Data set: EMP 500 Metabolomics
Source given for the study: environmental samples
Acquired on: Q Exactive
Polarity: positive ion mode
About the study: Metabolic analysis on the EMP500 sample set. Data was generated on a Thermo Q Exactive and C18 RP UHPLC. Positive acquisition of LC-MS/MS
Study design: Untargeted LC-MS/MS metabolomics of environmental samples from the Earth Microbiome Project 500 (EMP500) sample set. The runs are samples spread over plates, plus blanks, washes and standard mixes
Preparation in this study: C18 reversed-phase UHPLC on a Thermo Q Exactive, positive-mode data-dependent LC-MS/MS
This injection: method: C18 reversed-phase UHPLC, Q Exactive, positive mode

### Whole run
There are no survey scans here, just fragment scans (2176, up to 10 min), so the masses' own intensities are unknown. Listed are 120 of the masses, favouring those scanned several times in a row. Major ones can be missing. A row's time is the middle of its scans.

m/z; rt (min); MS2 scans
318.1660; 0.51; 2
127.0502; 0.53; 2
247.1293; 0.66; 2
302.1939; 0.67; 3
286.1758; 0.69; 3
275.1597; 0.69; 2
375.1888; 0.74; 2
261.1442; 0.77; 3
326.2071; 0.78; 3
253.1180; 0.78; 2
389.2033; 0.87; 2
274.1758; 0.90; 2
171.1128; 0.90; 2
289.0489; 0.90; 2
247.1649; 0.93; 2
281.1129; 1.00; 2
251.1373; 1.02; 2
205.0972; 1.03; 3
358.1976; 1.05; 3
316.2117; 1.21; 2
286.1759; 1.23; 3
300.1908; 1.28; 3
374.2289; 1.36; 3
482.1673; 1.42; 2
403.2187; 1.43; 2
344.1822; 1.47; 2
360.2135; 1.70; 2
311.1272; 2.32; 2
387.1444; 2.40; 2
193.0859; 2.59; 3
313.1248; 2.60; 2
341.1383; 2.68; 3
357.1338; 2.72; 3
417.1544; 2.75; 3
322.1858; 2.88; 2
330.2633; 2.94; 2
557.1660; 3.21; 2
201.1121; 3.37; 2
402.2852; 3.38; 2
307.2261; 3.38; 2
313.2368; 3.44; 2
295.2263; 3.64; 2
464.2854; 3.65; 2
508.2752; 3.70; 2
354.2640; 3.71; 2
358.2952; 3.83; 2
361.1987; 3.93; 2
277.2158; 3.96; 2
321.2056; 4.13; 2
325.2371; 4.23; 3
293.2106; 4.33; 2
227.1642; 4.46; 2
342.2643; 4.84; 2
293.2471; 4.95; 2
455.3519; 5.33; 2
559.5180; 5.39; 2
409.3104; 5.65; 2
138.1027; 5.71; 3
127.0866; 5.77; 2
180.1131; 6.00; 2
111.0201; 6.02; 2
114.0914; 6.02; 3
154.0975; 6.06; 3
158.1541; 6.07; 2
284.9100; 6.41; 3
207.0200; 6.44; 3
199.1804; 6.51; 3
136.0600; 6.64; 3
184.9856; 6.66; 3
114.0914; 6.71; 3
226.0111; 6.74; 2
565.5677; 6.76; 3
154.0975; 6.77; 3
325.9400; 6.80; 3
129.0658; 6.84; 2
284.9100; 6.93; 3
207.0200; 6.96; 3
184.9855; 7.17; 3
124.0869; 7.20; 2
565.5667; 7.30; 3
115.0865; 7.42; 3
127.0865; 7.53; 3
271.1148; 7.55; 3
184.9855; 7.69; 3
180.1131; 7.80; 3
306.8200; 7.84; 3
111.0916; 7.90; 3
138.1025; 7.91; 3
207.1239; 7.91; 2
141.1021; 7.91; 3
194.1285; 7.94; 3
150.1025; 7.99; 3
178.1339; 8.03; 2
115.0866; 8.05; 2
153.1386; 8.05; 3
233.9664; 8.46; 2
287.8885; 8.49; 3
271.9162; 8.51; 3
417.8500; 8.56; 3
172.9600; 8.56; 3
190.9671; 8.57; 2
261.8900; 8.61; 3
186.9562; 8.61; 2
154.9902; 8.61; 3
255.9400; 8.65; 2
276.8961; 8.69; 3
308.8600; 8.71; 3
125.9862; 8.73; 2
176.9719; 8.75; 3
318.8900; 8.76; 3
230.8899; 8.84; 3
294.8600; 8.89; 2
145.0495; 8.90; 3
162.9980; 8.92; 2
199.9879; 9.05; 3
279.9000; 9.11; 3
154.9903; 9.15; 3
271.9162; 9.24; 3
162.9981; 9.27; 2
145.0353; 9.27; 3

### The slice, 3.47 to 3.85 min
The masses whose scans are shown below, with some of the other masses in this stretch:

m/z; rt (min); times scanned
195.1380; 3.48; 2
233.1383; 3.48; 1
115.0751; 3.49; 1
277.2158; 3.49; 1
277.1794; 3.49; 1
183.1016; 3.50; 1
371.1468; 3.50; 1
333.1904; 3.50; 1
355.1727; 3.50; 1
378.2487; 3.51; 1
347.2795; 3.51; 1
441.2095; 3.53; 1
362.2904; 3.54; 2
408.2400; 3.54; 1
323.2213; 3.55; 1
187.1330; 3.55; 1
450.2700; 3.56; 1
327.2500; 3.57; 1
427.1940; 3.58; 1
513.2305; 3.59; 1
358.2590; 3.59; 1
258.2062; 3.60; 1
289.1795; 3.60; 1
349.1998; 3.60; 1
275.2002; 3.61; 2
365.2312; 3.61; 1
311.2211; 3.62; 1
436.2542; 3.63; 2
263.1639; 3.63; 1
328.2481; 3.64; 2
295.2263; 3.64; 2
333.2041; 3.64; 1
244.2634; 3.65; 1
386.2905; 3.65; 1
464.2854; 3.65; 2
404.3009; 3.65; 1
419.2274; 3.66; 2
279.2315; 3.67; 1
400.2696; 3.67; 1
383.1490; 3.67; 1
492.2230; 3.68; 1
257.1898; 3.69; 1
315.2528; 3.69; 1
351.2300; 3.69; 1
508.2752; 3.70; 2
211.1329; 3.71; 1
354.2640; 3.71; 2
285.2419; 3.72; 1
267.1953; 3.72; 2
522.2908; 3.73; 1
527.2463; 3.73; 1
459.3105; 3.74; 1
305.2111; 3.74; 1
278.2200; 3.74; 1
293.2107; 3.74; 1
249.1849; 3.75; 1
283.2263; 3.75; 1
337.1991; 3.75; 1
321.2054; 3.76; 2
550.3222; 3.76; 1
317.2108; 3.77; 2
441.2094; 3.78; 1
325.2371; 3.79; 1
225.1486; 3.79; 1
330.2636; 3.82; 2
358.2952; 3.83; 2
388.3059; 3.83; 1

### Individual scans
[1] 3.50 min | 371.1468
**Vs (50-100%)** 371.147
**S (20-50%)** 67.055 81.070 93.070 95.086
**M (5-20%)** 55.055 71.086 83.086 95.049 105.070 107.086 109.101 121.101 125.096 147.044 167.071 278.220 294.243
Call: Likely formula C16H28O7 ([M+K]+, ion C16H28KO7+). This ion alone may not settle the call. Confidence 0.85.
Assigned peaks:
m/z 371.147 C16H28KO7+ (precursor)
m/z 167.071 C9H11O3+
m/z 147.044 C9H7O2+
m/z 125.096 C8H13O+
m/z 121.101 C9H13+
m/z 109.101 C8H13+
m/z 107.086 C8H11+
m/z 105.070 C8H9+
m/z 95.086 C7H11+
m/z 95.049 C6H7O+
m/z 93.070 C7H9+
m/z 83.086 C6H11+
m/z 81.070 C6H9+
m/z 71.086 C5H11+
m/z 67.055 C5H7+
m/z 55.055 C4H7+

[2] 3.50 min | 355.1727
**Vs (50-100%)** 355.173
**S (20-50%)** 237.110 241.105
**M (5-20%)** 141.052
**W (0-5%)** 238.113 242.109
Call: Elutes with scan 1, and the two masses fit one molecule, C16H28O7, as [M+K]+ there and [M+Na]+ here. So this ion is probably C16H28NaO7+.
Structure candidates for C16H28O7 [M+Na]+, most likely first:
9% COC(=O)C(OC(=O)C(OC(=O)C(O)C(C)C)C(C)C)C(C)C
3% CCCCC(O)C(=O)OC(=O)C(CCC)OC(=O)C(O)C(C)C
88% other
Assigned peaks:
m/z 355.173 C16H28NaO7+ (precursor)
m/z 241.105 C10H18NaO5+
m/z 237.110 C11H18NaO4+
m/z 141.052 C5H10NaO3+

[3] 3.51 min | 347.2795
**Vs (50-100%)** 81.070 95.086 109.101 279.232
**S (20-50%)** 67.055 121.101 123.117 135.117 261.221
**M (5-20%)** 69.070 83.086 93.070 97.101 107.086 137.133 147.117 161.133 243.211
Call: Likely formula C19H38O5 ([M+H]+, ion C19H39O5+). Confidence 0.99. Likely class: Fatty Acyls.
Structure candidates for C19H38O5 [M+H]+, most likely first:
4% methyl 9,10,18-trihydroxyoctadecanoate, COC(=O)CCCCCCCC(O)C(O)CCCCCCCCO
4% 9,18-dihydroxy-10-methoxyoctadecanoic acid, COC(CCCCCCCCO)C(O)CCCCCCCC(=O)O
4% 10,18-dihydroxy-9-methoxyoctadecanoic acid, COC(CCCCCCCC(=O)O)C(O)CCCCCCCCO
88% other
Assigned peaks:
m/z 279.232 C18H31O2+
m/z 261.221 C18H29O+
m/z 243.211 C18H27+
m/z 161.133 C12H17+
m/z 147.117 C11H15+
m/z 137.133 C10H17+
m/z 135.117 C10H15+
m/z 123.117 C9H15+
m/z 121.101 C9H13+
m/z 109.101 C8H13+
m/z 107.086 C8H11+
m/z 97.101 C7H13+
m/z 95.086 C7H11+
m/z 93.070 C7H9+
m/z 83.086 C6H11+
m/z 81.070 C6H9+
m/z 69.070 C5H9+
m/z 67.055 C5H7+

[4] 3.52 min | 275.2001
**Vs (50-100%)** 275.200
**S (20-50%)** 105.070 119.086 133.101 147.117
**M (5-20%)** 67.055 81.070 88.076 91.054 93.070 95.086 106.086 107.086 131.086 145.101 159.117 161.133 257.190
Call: Mass differences fit H2O to 257.190. Fragments with one fitting formula: 161.133 C12H17+, 159.117 C12H15+, 147.117 C11H15+, 145.101 C11H13+, 133.101 C10H13+, 131.086 C10H11+, 119.086 C9H11+, 107.086 C8H11+, 105.070 C8H9+, 95.086 C7H11+, 93.070 C7H9+, 91.054 C7H7+, 81.070 C6H9+, 67.055 C5H7+.

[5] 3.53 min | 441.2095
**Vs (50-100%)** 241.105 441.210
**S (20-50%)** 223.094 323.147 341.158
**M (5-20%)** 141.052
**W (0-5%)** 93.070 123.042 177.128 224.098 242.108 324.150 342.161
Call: Likely formula C20H34O9 ([M+Na]+, ion C20H34NaO9+). Confidence 0.98.
Assigned peaks:
m/z 441.210 C20H34NaO9+ (precursor)
m/z 341.158 C15H26NaO7+
m/z 323.147 C15H24NaO6+
m/z 241.105 C10H18NaO5+
m/z 223.094 C10H16NaO4+
m/z 177.128 C12H17O+
m/z 141.052 C5H10NaO3+
m/z 123.042 C5H8NaO2+

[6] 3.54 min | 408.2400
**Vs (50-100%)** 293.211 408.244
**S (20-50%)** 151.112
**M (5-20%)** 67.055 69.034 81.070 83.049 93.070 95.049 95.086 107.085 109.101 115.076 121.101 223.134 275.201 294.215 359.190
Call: Likely formula C19H34O6S ([M+NH4]+, ion C19H38NO6S+). A better scan would help confirm this. Confidence 0.72.
Assigned peaks:
m/z 408.244 C19H38NO6S+ (precursor)
m/z 359.190 C18H31O5S+
m/z 293.211 C18H29O3+
m/z 275.201 C18H27O2+
m/z 223.134 C13H19O3+
m/z 151.112 C10H15O+
m/z 121.101 C9H13+
m/z 115.076 C6H11O2+
m/z 109.101 C8H13+
m/z 107.085 C8H11+
m/z 95.086 C7H11+
m/z 95.049 C6H7O+
m/z 93.070 C7H9+
m/z 83.049 C5H7O+
m/z 81.070 C6H9+
m/z 69.034 C4H5O+
m/z 67.055 C5H7+

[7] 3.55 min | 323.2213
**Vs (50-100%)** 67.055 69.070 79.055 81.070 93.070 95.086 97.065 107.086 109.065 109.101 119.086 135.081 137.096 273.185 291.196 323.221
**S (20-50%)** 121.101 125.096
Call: The ion is C19H31O4+. Confidence 1.00.
Assigned peaks:
m/z 323.221 C19H31O4+ (precursor)
m/z 291.196 C18H27O3+
m/z 273.185 C18H25O2+
m/z 137.096 C9H13O+
m/z 135.081 C9H11O+
m/z 125.096 C8H13O+
m/z 121.101 C9H13+
m/z 119.086 C9H11+
m/z 109.101 C8H13+
m/z 109.065 C7H9O+
m/z 107.086 C8H11+
m/z 97.065 C6H9O+
m/z 95.086 C7H11+
m/z 93.070 C7H9+
m/z 81.070 C6H9+
m/z 79.055 C6H7+
m/z 69.070 C5H9+
m/z 67.055 C5H7+

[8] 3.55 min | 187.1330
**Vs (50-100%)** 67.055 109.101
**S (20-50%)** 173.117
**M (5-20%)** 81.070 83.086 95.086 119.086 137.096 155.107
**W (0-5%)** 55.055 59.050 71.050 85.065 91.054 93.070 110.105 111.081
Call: Likely formula C10H18O3 ([M+H]+, ion C10H19O3+). Confidence 0.99.
Structure candidates for C10H18O3 [M+H]+, most likely first:
33% Methyl 9-oxononanoate, COC(=O)CCCCCCCC=O
67% other
Assigned peaks:
m/z 173.117 C9H17O3+
m/z 155.107 C9H15O2+
m/z 137.096 C9H13O+
m/z 119.086 C9H11+
m/z 109.101 C8H13+
m/z 95.086 C7H11+
m/z 83.086 C6H11+
m/z 81.070 C6H9+
m/z 67.055 C5H7+
m/z 59.050 C3H7O+

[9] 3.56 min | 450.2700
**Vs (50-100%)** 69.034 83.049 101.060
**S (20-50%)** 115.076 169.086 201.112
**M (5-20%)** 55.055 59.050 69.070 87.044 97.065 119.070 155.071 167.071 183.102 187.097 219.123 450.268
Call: Likely formula C21H36O9 ([M+NH4]+, ion C21H40NO9+). Confidence 0.98. Likely class: Carboxylic acids and derivatives.
Assigned peaks:
m/z 450.268 C21H40NO9+ (precursor)
m/z 219.123 C10H19O5+
m/z 201.112 C10H17O4+
m/z 187.097 C9H15O4+
m/z 183.102 C10H15O3+
m/z 169.086 C9H13O3+
m/z 167.071 C9H11O3+
m/z 155.071 C8H11O3+
m/z 119.070 C5H11O3+
m/z 115.076 C6H11O2+
m/z 101.060 C5H9O2+
m/z 97.065 C6H9O+
m/z 87.044 C4H7O2+
m/z 83.049 C5H7O+
m/z 69.070 C5H9+
m/z 69.034 C4H5O+
m/z 59.050 C3H7O+
m/z 55.055 C4H7+

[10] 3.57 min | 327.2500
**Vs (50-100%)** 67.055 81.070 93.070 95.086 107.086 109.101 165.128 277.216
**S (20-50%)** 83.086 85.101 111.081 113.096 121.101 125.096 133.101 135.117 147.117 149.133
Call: Fragments with one fitting formula: 125.096 C8H13O+, 121.101 C9H13+, 113.096 C7H13O+, 111.081 C7H11O+, 109.101 C8H13+, 107.086 C8H11+, 95.086 C7H11+, 93.070 C7H9+, 85.101 C6H13+, 83.086 C6H11+, 81.070 C6H9+, 67.055 C5H7+.

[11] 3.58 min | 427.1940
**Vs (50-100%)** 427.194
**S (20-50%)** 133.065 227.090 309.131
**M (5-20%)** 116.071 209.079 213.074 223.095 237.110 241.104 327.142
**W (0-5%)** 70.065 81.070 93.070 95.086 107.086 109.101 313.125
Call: Likely formula C19H32O9 ([M+Na]+, ion C19H32NaO9+). A better scan would help confirm this. Confidence 0.88.
Assigned peaks:
m/z 427.194 C19H32NaO9+ (precursor)
m/z 327.142 C14H24NaO7+
m/z 313.125 C13H22NaO7+
m/z 309.131 C14H22NaO6+
m/z 241.104 C10H18NaO5+
m/z 237.110 C11H18NaO4+
m/z 227.090 C9H16NaO5+
m/z 223.095 C10H16NaO4+
m/z 213.074 C8H14NaO5+
m/z 209.079 C9H14NaO4+
m/z 133.065 C9H9O+
m/z 109.101 C8H13+
m/z 107.086 C8H11+
m/z 95.086 C7H11+
m/z 93.070 C7H9+
m/z 81.070 C6H9+

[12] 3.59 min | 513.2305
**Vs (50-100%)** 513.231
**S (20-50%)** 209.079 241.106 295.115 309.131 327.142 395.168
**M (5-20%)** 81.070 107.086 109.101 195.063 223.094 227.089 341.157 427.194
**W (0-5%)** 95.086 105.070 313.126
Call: Likely formula C23H38O11 ([M+Na]+, ion C23H38NaO11+). Confidence 0.95.
Assigned peaks:
m/z 513.231 C23H38NaO11+ (precursor)
m/z 395.168 C18H28NaO8+
m/z 341.157 C15H26NaO7+
m/z 327.142 C14H24NaO7+
m/z 313.126 C13H22NaO7+
m/z 309.131 C14H22NaO6+
m/z 295.115 C13H20NaO6+
m/z 241.106 C10H18NaO5+
m/z 227.089 C9H16NaO5+
m/z 223.094 C10H16NaO4+
m/z 209.079 C9H14NaO4+
m/z 195.063 C8H12NaO4+
m/z 109.101 C8H13+
m/z 107.086 C8H11+
m/z 105.070 C8H9+
m/z 95.086 C7H11+
m/z 81.070 C6H9+

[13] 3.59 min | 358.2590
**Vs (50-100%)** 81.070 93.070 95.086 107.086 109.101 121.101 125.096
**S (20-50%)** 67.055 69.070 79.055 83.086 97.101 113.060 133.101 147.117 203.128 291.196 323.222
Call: Ion formula probably C19H36NO5+. Confidence 0.87.
Assigned peaks:
m/z 323.222 C19H31O4+
m/z 291.196 C18H27O3+
m/z 203.128 C10H19O4+
m/z 147.117 C11H15+
m/z 133.101 C10H13+
m/z 125.096 C8H13O+
m/z 121.101 C9H13+
m/z 113.060 C6H9O2+
m/z 109.101 C8H13+
m/z 107.086 C8H11+
m/z 97.101 C7H13+
m/z 95.086 C7H11+
m/z 93.070 C7H9+
m/z 83.086 C6H11+
m/z 81.070 C6H9+
m/z 79.055 C6H7+
m/z 69.070 C5H9+
m/z 67.055 C5H7+

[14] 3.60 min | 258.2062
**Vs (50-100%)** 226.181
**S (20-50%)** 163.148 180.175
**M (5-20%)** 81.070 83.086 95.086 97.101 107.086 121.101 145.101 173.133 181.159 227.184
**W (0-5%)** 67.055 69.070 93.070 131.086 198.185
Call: Likely formula C14H27NO3 ([M+H]+, ion C14H28NO3+). Confidence 0.97. Likely class: Fatty Acyls.
Structure candidates for C14H27NO3 [M+H]+, most likely first:
9% COC(=O)CCCCCCCCCCCC(N)=O (in silico)
3% 14-amino-14-oxotetradecanoic acid, NC(=O)CCCCCCCCCCCCC(=O)O (in silico)
88% other
Assigned peaks:
m/z 226.181 C13H24NO2+
m/z 198.185 C12H24NO+
m/z 181.159 C12H21O+
m/z 180.175 C12H22N+
m/z 173.133 C13H17+
m/z 163.148 C12H19+
m/z 145.101 C11H13+
m/z 131.086 C10H11+
m/z 121.101 C9H13+
m/z 107.086 C8H11+
m/z 97.101 C7H13+
m/z 95.086 C7H11+
m/z 93.070 C7H9+
m/z 83.086 C6H11+
m/z 81.070 C6H9+
m/z 69.070 C5H9+
m/z 67.055 C5H7+

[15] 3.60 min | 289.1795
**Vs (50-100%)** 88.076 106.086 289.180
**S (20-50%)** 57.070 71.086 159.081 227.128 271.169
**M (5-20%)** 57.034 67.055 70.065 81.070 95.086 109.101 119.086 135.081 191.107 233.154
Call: Mass differences fit H2O to 271.169. Fragments with one fitting formula: 135.081 C9H11O+, 119.086 C9H11+, 109.101 C8H13+, 95.086 C7H11+, 88.076 C4H10NO+, 81.070 C6H9+, 71.086 C5H11+, 70.065 C4H8N+, 67.055 C5H7+, 57.070 C4H9+, 57.034 C3H5O+.

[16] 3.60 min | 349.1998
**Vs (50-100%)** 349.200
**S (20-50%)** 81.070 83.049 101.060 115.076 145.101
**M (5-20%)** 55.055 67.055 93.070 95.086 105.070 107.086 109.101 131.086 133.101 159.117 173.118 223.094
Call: Ion formula probably C20H29O5+. A better scan would help confirm this. Confidence 0.84.
Assigned peaks:
m/z 349.200 C20H29O5+ (precursor)
m/z 173.118 C9H17O3+
m/z 159.117 C12H15+
m/z 145.101 C11H13+
m/z 133.101 C10H13+
m/z 131.086 C10H11+
m/z 115.076 C6H11O2+
m/z 109.101 C8H13+
m/z 107.086 C8H11+
m/z 105.070 C8H9+
m/z 101.060 C5H9O2+
m/z 95.086 C7H11+
m/z 93.070 C7H9+
m/z 83.049 C5H7O+
m/z 81.070 C6H9+
m/z 67.055 C5H7+
m/z 55.055 C4H7+

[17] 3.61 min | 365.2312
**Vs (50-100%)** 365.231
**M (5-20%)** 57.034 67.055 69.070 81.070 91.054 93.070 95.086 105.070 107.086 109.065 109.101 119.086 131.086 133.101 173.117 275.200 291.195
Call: Likely formula C21H32O5 ([M+H]+, ion C21H33O5+). A better scan would help confirm this. Confidence 0.76.
Assigned peaks:
m/z 365.231 C21H33O5+ (precursor)
m/z 291.195 C18H27O3+
m/z 275.200 C18H27O2+
m/z 173.117 C9H17O3+
m/z 133.101 C10H13+
m/z 131.086 C10H11+
m/z 119.086 C9H11+
m/z 109.101 C8H13+
m/z 109.065 C7H9O+
m/z 107.086 C8H11+
m/z 105.070 C8H9+
m/z 95.086 C7H11+
m/z 93.070 C7H9+
m/z 91.054 C7H7+
m/z 81.070 C6H9+
m/z 69.070 C5H9+
m/z 67.055 C5H7+
m/z 57.034 C3H5O+

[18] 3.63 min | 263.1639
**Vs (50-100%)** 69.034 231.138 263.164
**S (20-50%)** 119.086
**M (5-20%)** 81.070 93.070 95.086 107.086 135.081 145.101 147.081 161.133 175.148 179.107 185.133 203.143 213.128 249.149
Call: Likely formula C16H22O3 ([M+H]+, ion C16H23O3+). Confidence 0.95. Likely class: Prenol lipids.
Assigned peaks:
m/z 263.164 C16H23O3+ (precursor)
m/z 249.149 C15H21O3+
m/z 231.138 C15H19O2+
m/z 213.128 C15H17O+
m/z 203.143 C14H19O+
m/z 185.133 C14H17+
m/z 179.107 C11H15O2+
m/z 175.148 C13H19+
m/z 161.133 C12H17+
m/z 147.081 C10H11O+
m/z 145.101 C11H13+
m/z 135.081 C9H11O+
m/z 119.086 C9H11+
m/z 107.086 C8H11+
m/z 95.086 C7H11+
m/z 93.070 C7H9+
m/z 81.070 C6H9+
m/z 69.034 C4H5O+

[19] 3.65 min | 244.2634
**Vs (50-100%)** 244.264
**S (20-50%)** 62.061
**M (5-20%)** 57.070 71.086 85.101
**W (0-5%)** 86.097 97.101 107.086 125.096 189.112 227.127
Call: Likely formula C15H33NO ([M+H]+, ion C15H34NO+). Confidence 0.99.
Structure candidates for C15H33NO [M+H]+, most likely first:
16% 2-(tridecan-2-ylamino)ethanol, CCCCCCCCCCCC(C)NCCO
84% other
Assigned peaks:
m/z 244.264 C15H34NO+ (precursor)
m/z 97.101 C7H13+
m/z 85.101 C6H13+
m/z 71.086 C5H11+
m/z 62.061 C2H8NO+
m/z 57.070 C4H9+

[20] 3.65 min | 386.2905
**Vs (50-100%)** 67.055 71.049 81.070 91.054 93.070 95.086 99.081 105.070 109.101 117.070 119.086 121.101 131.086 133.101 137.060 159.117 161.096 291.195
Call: The ion is C21H40NO5+. Confidence 0.98.
Assigned peaks:
m/z 291.195 C18H27O3+
m/z 161.096 C11H13O+
m/z 159.117 C12H15+
m/z 137.060 C8H9O2+
m/z 133.101 C10H13+
m/z 131.086 C10H11+
m/z 121.101 C9H13+
m/z 119.086 C9H11+
m/z 117.070 C9H9+
m/z 109.101 C8H13+
m/z 105.070 C8H9+
m/z 99.081 C6H11O+
m/z 95.086 C7H11+
m/z 93.070 C7H9+
m/z 91.054 C7H7+
m/z 81.070 C6H9+
m/z 71.049 C4H7O+
m/z 67.055 C5H7+

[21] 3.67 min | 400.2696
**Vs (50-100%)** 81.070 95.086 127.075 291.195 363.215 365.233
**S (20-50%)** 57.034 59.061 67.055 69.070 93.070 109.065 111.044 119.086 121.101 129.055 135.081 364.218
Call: Likely formula C21H34O6 ([M+NH4]+, ion C21H38NO6+). Confidence 0.94.
Assigned peaks:
m/z 365.233 C21H33O5+
m/z 291.195 C18H27O3+
m/z 135.081 C9H11O+
m/z 129.055 C6H9O3+
m/z 127.075 C7H11O2+
m/z 121.101 C9H13+
m/z 119.086 C9H11+
m/z 111.044 C6H7O2+
m/z 109.065 C7H9O+
m/z 95.086 C7H11+
m/z 93.070 C7H9+
m/z 81.070 C6H9+
m/z 69.070 C5H9+
m/z 67.055 C5H7+
m/z 57.034 C3H5O+

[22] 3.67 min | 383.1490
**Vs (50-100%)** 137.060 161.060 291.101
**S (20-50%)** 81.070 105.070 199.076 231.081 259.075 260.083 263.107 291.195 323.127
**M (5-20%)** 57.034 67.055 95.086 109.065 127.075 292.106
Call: The ion is C22H23O6+. Confidence 1.00.
Assigned peaks:
m/z 323.127 C20H19O4+
m/z 291.101 C19H15O3+
m/z 263.107 C18H15O2+
m/z 260.083 C18H12O2+•
m/z 231.081 C17H11O+
m/z 199.076 C13H11O2+
m/z 161.060 C10H9O2+
m/z 137.060 C8H9O2+
m/z 127.075 C7H11O2+
m/z 109.065 C7H9O+
m/z 105.070 C8H9+
m/z 95.086 C7H11+
m/z 81.070 C6H9+
m/z 67.055 C5H7+
m/z 57.034 C3H5O+

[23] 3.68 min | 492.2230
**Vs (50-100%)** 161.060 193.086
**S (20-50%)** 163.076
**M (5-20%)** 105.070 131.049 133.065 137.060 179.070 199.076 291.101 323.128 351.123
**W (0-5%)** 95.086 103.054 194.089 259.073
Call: Likely formula C25H30O9 ([M+NH4]+, ion C25H34NO9+). Confidence 0.99. Likely class: Phenols.
Structure candidates for C25H30O9 [M+NH4]+, most likely first:
9% COCC=Cc1ccc(OC(COC(C)=O)C(OC(C)=O)c2ccc(O)c(OC)c2)c(OC)c1 (in silico)
8% COc1cc(C(OC)C(COC(C)=O)Oc2ccc(C=CCOC(C)=O)cc2OC)ccc1O (in silico)
83% other
Assigned peaks:
m/z 199.076 C13H11O2+
m/z 193.086 C11H13O3+
m/z 179.070 C10H11O3+
m/z 163.076 C10H11O2+
m/z 161.060 C10H9O2+
m/z 137.060 C8H9O2+
m/z 133.065 C9H9O+
m/z 131.049 C9H7O+
m/z 105.070 C8H9+

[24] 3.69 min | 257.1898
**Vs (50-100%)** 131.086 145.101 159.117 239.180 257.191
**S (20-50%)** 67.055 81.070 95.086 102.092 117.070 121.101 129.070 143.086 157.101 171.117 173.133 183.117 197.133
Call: The ion is C18H25O+. Confidence 1.00.
Assigned peaks:
m/z 257.191 C18H25O+ (precursor)
m/z 239.180 C18H23+
m/z 197.133 C15H17+
m/z 183.117 C14H15+
m/z 173.133 C13H17+
m/z 171.117 C13H15+
m/z 159.117 C12H15+
m/z 157.101 C12H13+
m/z 145.101 C11H13+
m/z 143.086 C11H11+
m/z 131.086 C10H11+
m/z 129.070 C10H9+
m/z 121.101 C9H13+
m/z 117.070 C9H9+
m/z 95.086 C7H11+
m/z 81.070 C6H9+
m/z 67.055 C5H7+

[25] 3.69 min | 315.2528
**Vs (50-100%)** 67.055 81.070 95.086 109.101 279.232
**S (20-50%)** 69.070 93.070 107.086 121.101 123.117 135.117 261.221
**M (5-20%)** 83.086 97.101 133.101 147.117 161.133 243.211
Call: Likely formula C18H34O4 ([M+H]+, ion C18H35O4+). Confidence 0.81.
Structure candidates for C18H34O4 [M+H]+, most likely first:
10% 18-hydroxy-(9,10)-epoxy-octadecanoate, O=C(O)CCCCCCCC1OC1CCCCCCCCO
90% other
Assigned peaks:
m/z 279.232 C18H31O2+
m/z 261.221 C18H29O+
m/z 243.211 C18H27+
m/z 161.133 C12H17+
m/z 147.117 C11H15+
m/z 135.117 C10H15+
m/z 133.101 C10H13+
m/z 123.117 C9H15+
m/z 121.101 C9H13+
m/z 109.101 C8H13+
m/z 107.086 C8H11+
m/z 97.101 C7H13+
m/z 95.086 C7H11+
m/z 93.070 C7H9+
m/z 83.086 C6H11+
m/z 81.070 C6H9+
m/z 69.070 C5H9+
m/z 67.055 C5H7+

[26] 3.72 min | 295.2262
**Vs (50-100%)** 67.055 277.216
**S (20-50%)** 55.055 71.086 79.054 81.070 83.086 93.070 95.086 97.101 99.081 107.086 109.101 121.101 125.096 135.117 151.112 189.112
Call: The ion is C18H31O3+. Confidence 0.99. Likely class: Fatty Acyls.
Assigned peaks:
m/z 277.216 C18H29O2+
m/z 151.112 C10H15O+
m/z 135.117 C10H15+
m/z 125.096 C8H13O+
m/z 121.101 C9H13+
m/z 109.101 C8H13+
m/z 107.086 C8H11+
m/z 99.081 C6H11O+
m/z 97.101 C7H13+
m/z 95.086 C7H11+
m/z 93.070 C7H9+
m/z 83.086 C6H11+
m/z 81.070 C6H9+
m/z 79.054 C6H7+
m/z 71.086 C5H11+
m/z 67.055 C5H7+
m/z 55.055 C4H7+

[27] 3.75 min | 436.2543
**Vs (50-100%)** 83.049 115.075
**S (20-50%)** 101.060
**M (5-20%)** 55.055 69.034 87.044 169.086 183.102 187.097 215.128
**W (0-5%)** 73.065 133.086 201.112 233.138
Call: Likely formula C20H34O9 ([M+NH4]+, ion C20H38NO9+). Confidence 0.99.
Assigned peaks:
m/z 233.138 C11H21O5+
m/z 215.128 C11H19O4+
m/z 187.097 C9H15O4+
m/z 183.102 C10H15O3+
m/z 169.086 C9H13O3+
m/z 133.086 C6H13O3+
m/z 115.075 C6H11O2+
m/z 101.060 C5H9O2+
m/z 87.044 C4H7O2+
m/z 83.049 C5H7O+
m/z 73.065 C4H9O+
m/z 69.034 C4H5O+
m/z 55.055 C4H7+

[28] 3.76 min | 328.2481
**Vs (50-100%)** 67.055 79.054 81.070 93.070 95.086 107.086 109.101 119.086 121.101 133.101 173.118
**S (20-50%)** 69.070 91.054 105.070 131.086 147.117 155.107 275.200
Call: Likely formula C18H30O4 ([M+NH4]+, ion C18H34NO4+). Confidence 0.98.
Assigned peaks:
m/z 275.200 C18H27O2+
m/z 173.118 C9H17O3+
m/z 155.107 C9H15O2+
m/z 147.117 C11H15+
m/z 133.101 C10H13+
m/z 131.086 C10H11+
m/z 121.101 C9H13+
m/z 119.086 C9H11+
m/z 109.101 C8H13+
m/z 107.086 C8H11+
m/z 105.070 C8H9+
m/z 95.086 C7H11+
m/z 93.070 C7H9+
m/z 91.054 C7H7+
m/z 81.070 C6H9+
m/z 79.054 C6H7+
m/z 69.070 C5H9+
m/z 67.055 C5H7+

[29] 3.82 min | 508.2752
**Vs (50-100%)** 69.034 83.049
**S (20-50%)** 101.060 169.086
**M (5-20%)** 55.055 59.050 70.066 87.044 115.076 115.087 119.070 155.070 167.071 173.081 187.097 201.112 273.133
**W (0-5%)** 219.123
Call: Likely formula C23H38O11 ([M+NH4]+, ion C23H42NO11+). Confidence 0.97. Likely class: Carboxylic acids and derivatives.
Assigned peaks:
m/z 273.133 C13H21O6+
m/z 219.123 C10H19O5+
m/z 201.112 C10H17O4+
m/z 187.097 C9H15O4+
m/z 173.081 C8H13O4+
m/z 169.086 C9H13O3+
m/z 167.071 C9H11O3+
m/z 155.070 C8H11O3+
m/z 119.070 C5H11O3+
m/z 115.076 C6H11O2+
m/z 101.060 C5H9O2+
m/z 87.044 C4H7O2+
m/z 83.049 C5H7O+
m/z 69.034 C4H5O+
m/z 59.050 C3H7O+
m/z 55.055 C4H7+

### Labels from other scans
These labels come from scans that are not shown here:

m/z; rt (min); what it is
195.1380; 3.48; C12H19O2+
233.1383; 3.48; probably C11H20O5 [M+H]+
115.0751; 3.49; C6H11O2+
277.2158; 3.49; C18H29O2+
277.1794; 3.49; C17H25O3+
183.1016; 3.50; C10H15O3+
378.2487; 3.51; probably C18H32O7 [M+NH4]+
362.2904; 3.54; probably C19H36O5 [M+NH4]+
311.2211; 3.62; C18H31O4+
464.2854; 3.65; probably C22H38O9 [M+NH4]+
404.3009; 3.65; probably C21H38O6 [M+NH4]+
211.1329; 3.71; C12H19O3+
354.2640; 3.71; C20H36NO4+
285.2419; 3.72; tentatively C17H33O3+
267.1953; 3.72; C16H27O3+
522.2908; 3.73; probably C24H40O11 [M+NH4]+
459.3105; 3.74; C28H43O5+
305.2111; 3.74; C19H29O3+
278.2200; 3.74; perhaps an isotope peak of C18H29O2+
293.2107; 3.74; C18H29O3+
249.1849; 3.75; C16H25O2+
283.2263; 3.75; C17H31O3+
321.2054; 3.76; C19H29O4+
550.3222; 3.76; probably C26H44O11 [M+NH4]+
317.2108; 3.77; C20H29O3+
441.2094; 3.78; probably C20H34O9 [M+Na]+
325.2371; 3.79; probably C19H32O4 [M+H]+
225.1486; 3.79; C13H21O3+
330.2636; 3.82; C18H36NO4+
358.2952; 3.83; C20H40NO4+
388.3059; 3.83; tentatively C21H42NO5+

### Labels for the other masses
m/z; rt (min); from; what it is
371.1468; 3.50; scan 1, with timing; probably [M+K]+ of the molecule that gives 355.1727 (C16H28O7)
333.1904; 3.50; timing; probably [M+H]+ of the molecule that gives 355.1727 (C16H28O7)
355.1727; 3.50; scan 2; probably C16H28O7 [M+Na]+
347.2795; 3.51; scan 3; probably C19H38O5 [M+H]+
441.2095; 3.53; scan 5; probably C20H34O9 [M+Na]+
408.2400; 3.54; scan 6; probably C19H34O6S [M+NH4]+
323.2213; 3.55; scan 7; C19H31O4+
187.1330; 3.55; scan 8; probably C10H18O3 [M+H]+
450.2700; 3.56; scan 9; probably C21H36O9 [M+NH4]+
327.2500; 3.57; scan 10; unknown
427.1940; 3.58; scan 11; probably C19H32O9 [M+Na]+
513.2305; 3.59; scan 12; probably C23H38O11 [M+Na]+
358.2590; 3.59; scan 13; tentatively C19H36NO5+
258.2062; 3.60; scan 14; probably C14H27NO3 [M+H]+
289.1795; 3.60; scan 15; unknown
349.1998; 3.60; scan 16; tentatively C20H29O5+
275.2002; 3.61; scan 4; unknown
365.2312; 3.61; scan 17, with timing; probably [M+H-H2O]+ of the molecule that gives 400.2696 (C21H34O6)
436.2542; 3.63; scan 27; probably C20H34O9 [M+NH4]+
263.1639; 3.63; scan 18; probably C16H22O3 [M+H]+
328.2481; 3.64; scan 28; probably C18H30O4 [M+NH4]+
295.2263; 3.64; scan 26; C18H31O3+
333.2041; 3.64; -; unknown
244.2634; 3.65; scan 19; probably C15H33NO [M+H]+
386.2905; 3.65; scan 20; C21H40NO5+
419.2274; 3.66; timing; probably [M+H]+ of the molecule that gives 436.2542 (C20H34O9)
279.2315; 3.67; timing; probably [M+H-2H2O]+ of the molecule that gives 315.2528 (C18H34O4)
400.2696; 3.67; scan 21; probably C21H34O6 [M+NH4]+
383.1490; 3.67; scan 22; C22H23O6+
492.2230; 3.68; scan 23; probably C25H30O9 [M+NH4]+
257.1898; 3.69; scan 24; C18H25O+
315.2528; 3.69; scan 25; probably C18H34O4 [M+H]+
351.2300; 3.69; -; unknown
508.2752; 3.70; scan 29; probably C23H38O11 [M+NH4]+
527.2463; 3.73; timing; probably [M+Na]+ of the molecule that gives 522.2908 (C24H40O11)
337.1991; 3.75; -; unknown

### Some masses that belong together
- At 3.50 min, 3 masses probably come from one molecule, C16H28O7: 355.1727 [M+Na]+, 333.1904 [M+H]+ and 371.1468 [M+K]+.
- At 3.63 min, 2 masses probably come from one molecule, C20H34O9: 436.2542 [M+NH4]+ and 419.2274 [M+H]+.
- At 3.67 min, 2 masses probably come from one molecule, C21H34O6: 400.2696 [M+NH4]+ and 365.2312 [M+H-H2O]+.
- At 3.69 min, 2 masses probably come from one molecule, C18H34O4: 315.2528 [M+H]+ and 279.2315 [M+H-2H2O]+.
- At 3.73 min, 2 masses probably come from one molecule, C24H40O11: 522.2908 [M+NH4]+ and 527.2463 [M+Na]+.